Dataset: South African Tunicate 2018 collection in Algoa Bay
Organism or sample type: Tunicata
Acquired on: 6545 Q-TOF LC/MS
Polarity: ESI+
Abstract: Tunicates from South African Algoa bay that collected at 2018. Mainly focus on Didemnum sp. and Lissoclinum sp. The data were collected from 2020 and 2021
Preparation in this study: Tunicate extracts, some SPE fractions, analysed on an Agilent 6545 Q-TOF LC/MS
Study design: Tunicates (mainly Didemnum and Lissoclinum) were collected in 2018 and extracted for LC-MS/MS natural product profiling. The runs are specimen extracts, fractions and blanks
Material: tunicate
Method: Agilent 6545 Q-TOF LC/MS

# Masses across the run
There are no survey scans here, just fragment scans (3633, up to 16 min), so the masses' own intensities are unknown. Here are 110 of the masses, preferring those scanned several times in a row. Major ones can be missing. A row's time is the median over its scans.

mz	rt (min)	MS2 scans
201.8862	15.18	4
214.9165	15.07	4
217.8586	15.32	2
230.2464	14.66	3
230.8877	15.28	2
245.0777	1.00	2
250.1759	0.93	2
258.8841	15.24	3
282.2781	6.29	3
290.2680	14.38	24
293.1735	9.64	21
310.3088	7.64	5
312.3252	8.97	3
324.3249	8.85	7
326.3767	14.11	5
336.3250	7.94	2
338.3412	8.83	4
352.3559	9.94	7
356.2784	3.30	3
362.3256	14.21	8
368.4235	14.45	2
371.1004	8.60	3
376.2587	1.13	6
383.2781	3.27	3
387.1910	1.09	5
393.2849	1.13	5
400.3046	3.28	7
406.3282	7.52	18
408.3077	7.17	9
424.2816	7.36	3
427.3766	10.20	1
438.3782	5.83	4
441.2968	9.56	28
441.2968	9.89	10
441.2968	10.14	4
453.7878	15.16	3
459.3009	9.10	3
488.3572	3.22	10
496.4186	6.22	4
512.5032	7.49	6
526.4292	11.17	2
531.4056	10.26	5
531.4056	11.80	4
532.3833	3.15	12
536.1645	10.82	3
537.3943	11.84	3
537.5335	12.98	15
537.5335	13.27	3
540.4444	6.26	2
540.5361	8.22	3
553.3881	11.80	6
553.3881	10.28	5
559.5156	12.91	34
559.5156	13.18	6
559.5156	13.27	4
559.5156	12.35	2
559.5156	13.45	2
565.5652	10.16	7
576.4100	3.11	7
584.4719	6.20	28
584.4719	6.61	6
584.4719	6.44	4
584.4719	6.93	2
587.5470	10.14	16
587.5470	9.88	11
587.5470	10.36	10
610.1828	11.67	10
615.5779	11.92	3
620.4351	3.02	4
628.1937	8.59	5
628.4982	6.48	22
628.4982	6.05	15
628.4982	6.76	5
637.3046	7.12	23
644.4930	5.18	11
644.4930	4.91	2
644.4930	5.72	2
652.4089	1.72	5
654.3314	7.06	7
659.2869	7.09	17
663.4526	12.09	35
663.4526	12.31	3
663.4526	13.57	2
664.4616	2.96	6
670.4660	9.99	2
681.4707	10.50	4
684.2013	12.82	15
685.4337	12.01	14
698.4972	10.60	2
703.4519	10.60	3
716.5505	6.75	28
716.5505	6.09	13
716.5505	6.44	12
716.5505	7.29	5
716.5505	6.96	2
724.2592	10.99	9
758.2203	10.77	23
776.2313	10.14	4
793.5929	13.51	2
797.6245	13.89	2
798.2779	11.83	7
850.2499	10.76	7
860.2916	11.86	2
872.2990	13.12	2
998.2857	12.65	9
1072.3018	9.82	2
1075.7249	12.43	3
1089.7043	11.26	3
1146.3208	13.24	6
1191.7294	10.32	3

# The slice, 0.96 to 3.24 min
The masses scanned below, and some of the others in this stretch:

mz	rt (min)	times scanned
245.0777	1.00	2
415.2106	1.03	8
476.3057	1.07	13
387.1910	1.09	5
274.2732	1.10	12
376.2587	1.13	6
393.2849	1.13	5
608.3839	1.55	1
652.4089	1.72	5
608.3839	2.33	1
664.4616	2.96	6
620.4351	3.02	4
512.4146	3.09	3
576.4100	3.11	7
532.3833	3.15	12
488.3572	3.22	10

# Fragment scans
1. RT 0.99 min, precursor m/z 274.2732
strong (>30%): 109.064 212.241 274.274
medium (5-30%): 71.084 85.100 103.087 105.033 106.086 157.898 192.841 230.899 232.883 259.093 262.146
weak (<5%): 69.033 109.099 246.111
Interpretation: Best ion formula, uncertain: C16H36NO2+. This scan alone may not settle the call.

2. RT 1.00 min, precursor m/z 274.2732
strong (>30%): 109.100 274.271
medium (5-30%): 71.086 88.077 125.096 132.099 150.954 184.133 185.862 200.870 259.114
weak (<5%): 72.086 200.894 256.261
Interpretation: Low-mass fragments fit 71.086 C5H11+. No confident formula. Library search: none.

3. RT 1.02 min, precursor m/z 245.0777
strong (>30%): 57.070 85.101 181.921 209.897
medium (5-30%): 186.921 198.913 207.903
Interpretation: Best ion formula, uncertain: C12H14NaO4+. This scan alone may not settle the call.

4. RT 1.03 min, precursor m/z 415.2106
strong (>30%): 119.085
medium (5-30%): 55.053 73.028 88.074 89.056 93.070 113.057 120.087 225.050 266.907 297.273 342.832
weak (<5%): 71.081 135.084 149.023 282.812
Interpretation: Best ion formula, uncertain: C24H31O6+.
Peak formulas, by exact mass:
- m/z 73.028 C3H5O2+
- m/z 93.070 C7H9+
- m/z 119.085 C9H11+

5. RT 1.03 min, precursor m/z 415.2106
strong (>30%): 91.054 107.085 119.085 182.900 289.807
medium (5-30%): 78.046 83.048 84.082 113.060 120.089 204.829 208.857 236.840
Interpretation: Low-mass fragments fit 119.085 C9H11+, 113.060 C6H9O2+, 107.085 C8H11+, 91.054 C7H7+. Often a marker: 91.054 (benzyl or tropylium); isomers are possible. No confident formula. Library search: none.

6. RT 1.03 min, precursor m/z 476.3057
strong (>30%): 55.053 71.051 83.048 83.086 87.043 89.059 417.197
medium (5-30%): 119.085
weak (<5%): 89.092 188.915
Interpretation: [M+NH4]+ of C20H42O11, probably decaethylene glycol, OCCOCCOCCOCCOCCOCCOCCOCCOCCOCCO.
Possible structures for C20H42O11 [M+NH4]+ (probability):
- decaethylene glycol, OCCOCCOCCOCCOCCOCCOCCOCCOCCOCCO 0.75
- none of these 0.25
Peak formulas, by exact mass:
- m/z 83.048 C5H7O+
- m/z 83.086 C6H11+
- m/z 87.043 C4H7O2+
- m/z 89.059 C4H9O2+ from *CCOCCO
- m/z 119.085 C9H11+

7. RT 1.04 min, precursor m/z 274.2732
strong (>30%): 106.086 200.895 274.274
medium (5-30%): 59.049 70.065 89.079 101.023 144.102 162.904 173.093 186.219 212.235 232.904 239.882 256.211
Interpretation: Best ion formula, uncertain: C16H36NO2+. This scan alone may not settle the call.

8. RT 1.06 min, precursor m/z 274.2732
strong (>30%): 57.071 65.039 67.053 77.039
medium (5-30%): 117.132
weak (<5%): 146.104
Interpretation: Ion formula C16H36NO2+; adduct and structure open. This scan alone may not settle the call.

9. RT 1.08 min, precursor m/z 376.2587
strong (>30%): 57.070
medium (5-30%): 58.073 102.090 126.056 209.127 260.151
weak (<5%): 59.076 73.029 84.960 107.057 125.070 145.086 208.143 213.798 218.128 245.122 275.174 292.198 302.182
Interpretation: [M+H]+ of C21H33N3O3; best candidate, uncertain: CC(C)(C)C(=O)Nc1cc(NC(=O)C(C)(C)C)cc(NC(=O)C(C)(C)C)c1. This scan alone may not settle the call.
Possible structures for C21H33N3O3 [M+H]+ (probability):
- CC(C)(C)C(=O)Nc1cc(NC(=O)C(C)(C)C)cc(NC(=O)C(C)(C)C)c1 0.64
- none of these 0.36
Peak formulas, by exact mass:
- m/z 57.070 C4H9+
- m/z 102.090 C5H12NO+
- m/z 275.174 C16H23N2O2+ (C5H11NO lost)

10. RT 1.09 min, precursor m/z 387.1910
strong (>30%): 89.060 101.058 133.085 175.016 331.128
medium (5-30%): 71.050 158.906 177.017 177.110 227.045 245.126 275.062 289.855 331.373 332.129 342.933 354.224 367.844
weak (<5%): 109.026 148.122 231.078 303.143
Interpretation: Best ion formula, uncertain: C21H27N2O5+. This scan alone may not settle the call.
Peak formulas, by exact mass:
- m/z 227.045 C12H7N2O3+ (C9H20O2 lost)
- m/z 331.128 C17H19N2O5+ (C4H8 lost)

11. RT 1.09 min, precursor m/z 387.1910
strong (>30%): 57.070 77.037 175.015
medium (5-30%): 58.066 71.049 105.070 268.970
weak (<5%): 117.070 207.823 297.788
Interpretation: Best ion formula, uncertain: C19H32O6P+.
Peak formulas, by exact mass:
- m/z 57.070 C4H9+
- m/z 71.049 C4H7O+
- m/z 105.070 C8H9+
- m/z 175.015 C6H8O4P+

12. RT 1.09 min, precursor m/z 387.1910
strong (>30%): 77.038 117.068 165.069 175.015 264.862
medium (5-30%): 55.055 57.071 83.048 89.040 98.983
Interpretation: Best ion formula, uncertain: C21H27N2O5+. This scan alone may not settle the call.

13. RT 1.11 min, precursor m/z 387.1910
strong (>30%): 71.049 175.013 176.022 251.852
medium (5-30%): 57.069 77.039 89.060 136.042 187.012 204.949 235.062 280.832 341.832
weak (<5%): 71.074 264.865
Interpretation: Best ion formula, uncertain: C21H27N2O5+. This scan alone may not settle the call.

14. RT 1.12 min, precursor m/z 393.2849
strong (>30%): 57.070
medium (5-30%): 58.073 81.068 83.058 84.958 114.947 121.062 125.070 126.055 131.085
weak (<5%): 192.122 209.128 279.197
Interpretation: Elutes with scan 9, and the two masses fit one molecule, C21H33N3O3, as [M+H]+ there and [M+NH4]+ here. Going by this scan only: Low-mass fragments fit 131.085 C10H11+, 126.055 C6H8NO2+, 57.070 C4H9+. Ranked ion formulas (unconfirmed): C20H41O7+, score 0.28. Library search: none.

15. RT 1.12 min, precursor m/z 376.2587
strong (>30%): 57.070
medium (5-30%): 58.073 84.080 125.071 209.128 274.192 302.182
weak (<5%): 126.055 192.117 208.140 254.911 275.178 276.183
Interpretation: [M+H]+ of C21H33N3O3; best candidate, uncertain: CC(C)(C)C(=O)Nc1cc(NC(=O)C(C)(C)C)cc(NC(=O)C(C)(C)C)c1. Likely class: Benzene and substituted derivatives.
Possible structures for C21H33N3O3 [M+H]+ (probability):
- CC(C)(C)C(=O)Nc1cc(NC(=O)C(C)(C)C)cc(NC(=O)C(C)(C)C)c1 0.69
- none of these 0.31
Peak formulas, by exact mass:
- m/z 57.070 C4H9+
- m/z 84.080 C5H10N+
- m/z 125.071 C6H9N2O+
- m/z 209.128 C11H17N2O2+ (C10H17NO lost)
- m/z 274.192 C16H24N3O+ (C5H10O2 lost)

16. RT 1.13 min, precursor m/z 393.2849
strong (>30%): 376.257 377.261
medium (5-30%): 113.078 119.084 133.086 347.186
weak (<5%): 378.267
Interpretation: Elutes with scan 9, and together they fit one molecule, C21H33N3O3, as [M+H]+ there and [M+NH4]+ here. [M+NH4]+ of C21H33N3O3; best candidate, uncertain: CC(C)(C)C(=O)Nc1cc(NC(=O)C(C)(C)C)cc(NC(=O)C(C)(C)C)c1. Likely class: Benzene and substituted derivatives. This scan alone may not settle the call.
Possible structures for C21H33N3O3 [M+NH4]+ (probability):
- CC(C)(C)C(=O)Nc1cc(NC(=O)C(C)(C)C)cc(NC(=O)C(C)(C)C)c1 0.56
- N-[3,5-bis(2-methylbutanoylamino)phenyl]-2-methylbutanamide, CCC(C)C(=O)Nc1cc(NC(=O)C(C)CC)cc(NC(=O)C(C)CC)c1 0.04
- none of these 0.40
Peak formulas, by exact mass:
- m/z 376.257 C21H34N3O3+ (NH3 lost)

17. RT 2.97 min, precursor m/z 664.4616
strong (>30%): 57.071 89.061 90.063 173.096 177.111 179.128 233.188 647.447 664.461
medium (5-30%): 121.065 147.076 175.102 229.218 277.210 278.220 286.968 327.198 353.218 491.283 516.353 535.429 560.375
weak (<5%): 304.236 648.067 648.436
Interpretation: C34H66NO11+; most likely C34H62O11 as [M+NH4]+. No structure assigned. This scan alone may not settle the call.
Possible structures for C34H62O11 [M+NH4]+ (probability):
- Oxtoxynol-10, CC(C)(C)CC(C)(C)c1ccc(OCCOCCOCCOCCOCCOCCOCCOCCOCCOCCO)cc1 0.28
- CC(C)(C)c1ccc(OCCOCCOCCOCCOCCOCCOCCOCCOCCOCCO)c(C(C)(C)C)c1 0.05
- none of these 0.67
Peak formulas, by exact mass:
- m/z 89.061 C4H9O2+
- m/z 121.065 C8H9O+
- m/z 173.096 C12H13O+
- m/z 177.111 C8H17O4+
- m/z 179.128 C8H19O4+
- m/z 327.198 C24H25N+•
- m/z 353.218 C16H33O8+
- m/z 491.283 C24H43O10+ (C10H23NO lost)
- m/z 516.353 C27H50NO8+ (C7H16O3 lost)
- m/z 664.461 C34H66NO11+ (precursor)

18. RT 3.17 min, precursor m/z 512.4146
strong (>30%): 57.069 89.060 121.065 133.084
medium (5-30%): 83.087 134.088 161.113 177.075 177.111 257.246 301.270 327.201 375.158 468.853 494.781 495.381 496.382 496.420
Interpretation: Ion formula C26H58NO8+; adduct and structure open. This scan alone may not settle the call.

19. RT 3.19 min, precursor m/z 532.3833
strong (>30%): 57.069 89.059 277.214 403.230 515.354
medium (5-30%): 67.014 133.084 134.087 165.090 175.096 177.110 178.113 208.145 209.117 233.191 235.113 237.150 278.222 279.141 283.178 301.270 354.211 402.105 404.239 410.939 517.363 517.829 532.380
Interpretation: Best ion formula, uncertain: C28H54NO8+. This scan alone may not settle the call.
Possible structures for C28H50O8 [M+NH4]+ (probability):
- CC(C)(C)CC(C)(C)c1ccc(OCCOCCOCCOCCOCCOCCOCCO)cc1 0.28
- CCCCCCCCc1ccc(OCCOCCOCCOCCOCCOCCOCCO)cc1 0.04
- none of these 0.68
Peak formulas, by exact mass:
- m/z 57.069 C4H9+
- m/z 175.096 C8H15O4+
- m/z 209.117 C12H17O3+
- m/z 233.191 C16H25O+
- m/z 235.113 C17H15O+
- m/z 237.150 C14H21O3+
- m/z 354.211 C15H32NO8+ (C13H22 lost)
- m/z 403.230 C20H35O8+ (C8H19N lost)
- m/z 532.380 C28H54NO8+ (precursor)

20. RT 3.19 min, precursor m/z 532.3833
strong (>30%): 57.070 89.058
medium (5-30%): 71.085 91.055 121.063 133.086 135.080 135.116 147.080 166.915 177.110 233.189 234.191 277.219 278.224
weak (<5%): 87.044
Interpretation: [M+NH4]+ of C28H50O8, probably CC(C)(C)CC(C)(C)c1ccc(OCCOCCOCCOCCOCCOCCOCCO)cc1. Likely class: Benzene and substituted derivatives.
Possible structures for C28H50O8 [M+NH4]+ (probability):
- CC(C)(C)CC(C)(C)c1ccc(OCCOCCOCCOCCOCCOCCOCCO)cc1 0.75
- none of these 0.25
Peak formulas, by exact mass:
- m/z 57.070 C4H9+ from *C(C)(C)C
- m/z 71.085 C5H11+ from *CC(C)(C)C
- m/z 91.055 C7H7+
- m/z 135.080 C9H11O+
- m/z 135.116 C10H15+
- m/z 147.080 C10H11O+
- m/z 233.189 C16H25O+ from *CCOc1ccc(C(C)(C)CC(C)(C)C)cc1
- m/z 278.224 C18H30O2+•

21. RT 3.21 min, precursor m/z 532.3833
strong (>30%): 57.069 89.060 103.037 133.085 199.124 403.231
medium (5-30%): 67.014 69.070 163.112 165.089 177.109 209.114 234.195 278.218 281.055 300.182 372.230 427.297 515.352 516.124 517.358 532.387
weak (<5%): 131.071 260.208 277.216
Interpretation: [M+NH4]+ of C28H50O8; best candidate, uncertain: CC(C)(C)CC(C)(C)c1ccc(OCCOCCOCCOCCOCCOCCOCCO)cc1.
Possible structures for C28H50O8 [M+NH4]+ (probability):
- CC(C)(C)CC(C)(C)c1ccc(OCCOCCOCCOCCOCCOCCOCCO)cc1 0.56
- none of these 0.44
Peak formulas, by exact mass:
- m/z 57.069 C4H9+
- m/z 69.070 C5H9+
- m/z 163.112 C11H15O+
- m/z 403.231 C20H35O8+ (C8H19N lost)
- m/z 532.387 C28H54NO8+ (precursor)

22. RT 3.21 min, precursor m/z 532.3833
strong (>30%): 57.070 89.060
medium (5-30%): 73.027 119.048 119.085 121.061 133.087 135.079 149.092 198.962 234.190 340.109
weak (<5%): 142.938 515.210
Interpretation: Best ion formula, uncertain: C28H54NO8+. This scan alone may not settle the call.
Peak formulas, by exact mass:
- m/z 57.070 C4H9+
- m/z 73.027 C3H5O2+
- m/z 119.085 C9H11+

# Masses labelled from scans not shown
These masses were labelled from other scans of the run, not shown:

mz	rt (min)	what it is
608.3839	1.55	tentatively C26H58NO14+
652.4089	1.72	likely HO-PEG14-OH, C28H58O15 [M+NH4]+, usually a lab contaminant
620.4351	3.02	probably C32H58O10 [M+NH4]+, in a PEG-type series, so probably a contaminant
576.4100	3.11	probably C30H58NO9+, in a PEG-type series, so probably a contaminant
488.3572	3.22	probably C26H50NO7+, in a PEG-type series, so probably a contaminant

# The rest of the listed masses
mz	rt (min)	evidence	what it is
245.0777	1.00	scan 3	tentatively C12H14NaO4+
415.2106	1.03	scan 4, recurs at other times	tentatively C24H31O6+ (perhaps background, or a peak's tail)
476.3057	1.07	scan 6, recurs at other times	likely decaethylene glycol, C20H42O11 [M+NH4]+, usually a lab contaminant (perhaps background, or a peak's tail)
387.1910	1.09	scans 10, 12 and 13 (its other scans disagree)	tentatively C21H27N2O5+
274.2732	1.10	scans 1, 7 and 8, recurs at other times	tentatively C16H36NO2+ (perhaps background, or a peak's tail)
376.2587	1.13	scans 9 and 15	tentatively CC(C)(C)C(=O)Nc1cc(NC(=O)C(C)(C)C)cc(NC(=O)C(C)(C)C)c1, C21H33N3O3 [M+H]+, usually a lab contaminant
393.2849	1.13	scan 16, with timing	probably [M+NH4]+ of the molecule that gives 376.2587 (C21H33N3O3), usually a lab contaminant
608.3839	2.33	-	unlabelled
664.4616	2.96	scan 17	probably C34H62O11 [M+NH4]+, in a PEG-type series, so probably a contaminant
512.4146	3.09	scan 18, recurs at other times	probably C26H58NO8+ (perhaps background, or a peak's tail)
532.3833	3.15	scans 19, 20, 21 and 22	likely CC(C)(C)CC(C)(C)c1ccc(OCCOCCOCCOCCOCCOCCOCCO)cc1, C28H50O8 [M+NH4]+, usually a lab contaminant

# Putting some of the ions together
- At 1.13 min, 2 masses probably come from one molecule, tentatively CC(C)(C)C(=O)Nc1cc(NC(=O)C(C)(C)C)cc(NC(=O)C(C)(C)C)c1 (C21H33N3O3), usually a lab contaminant: 376.2587 [M+H]+ and 393.2849 [M+NH4]+.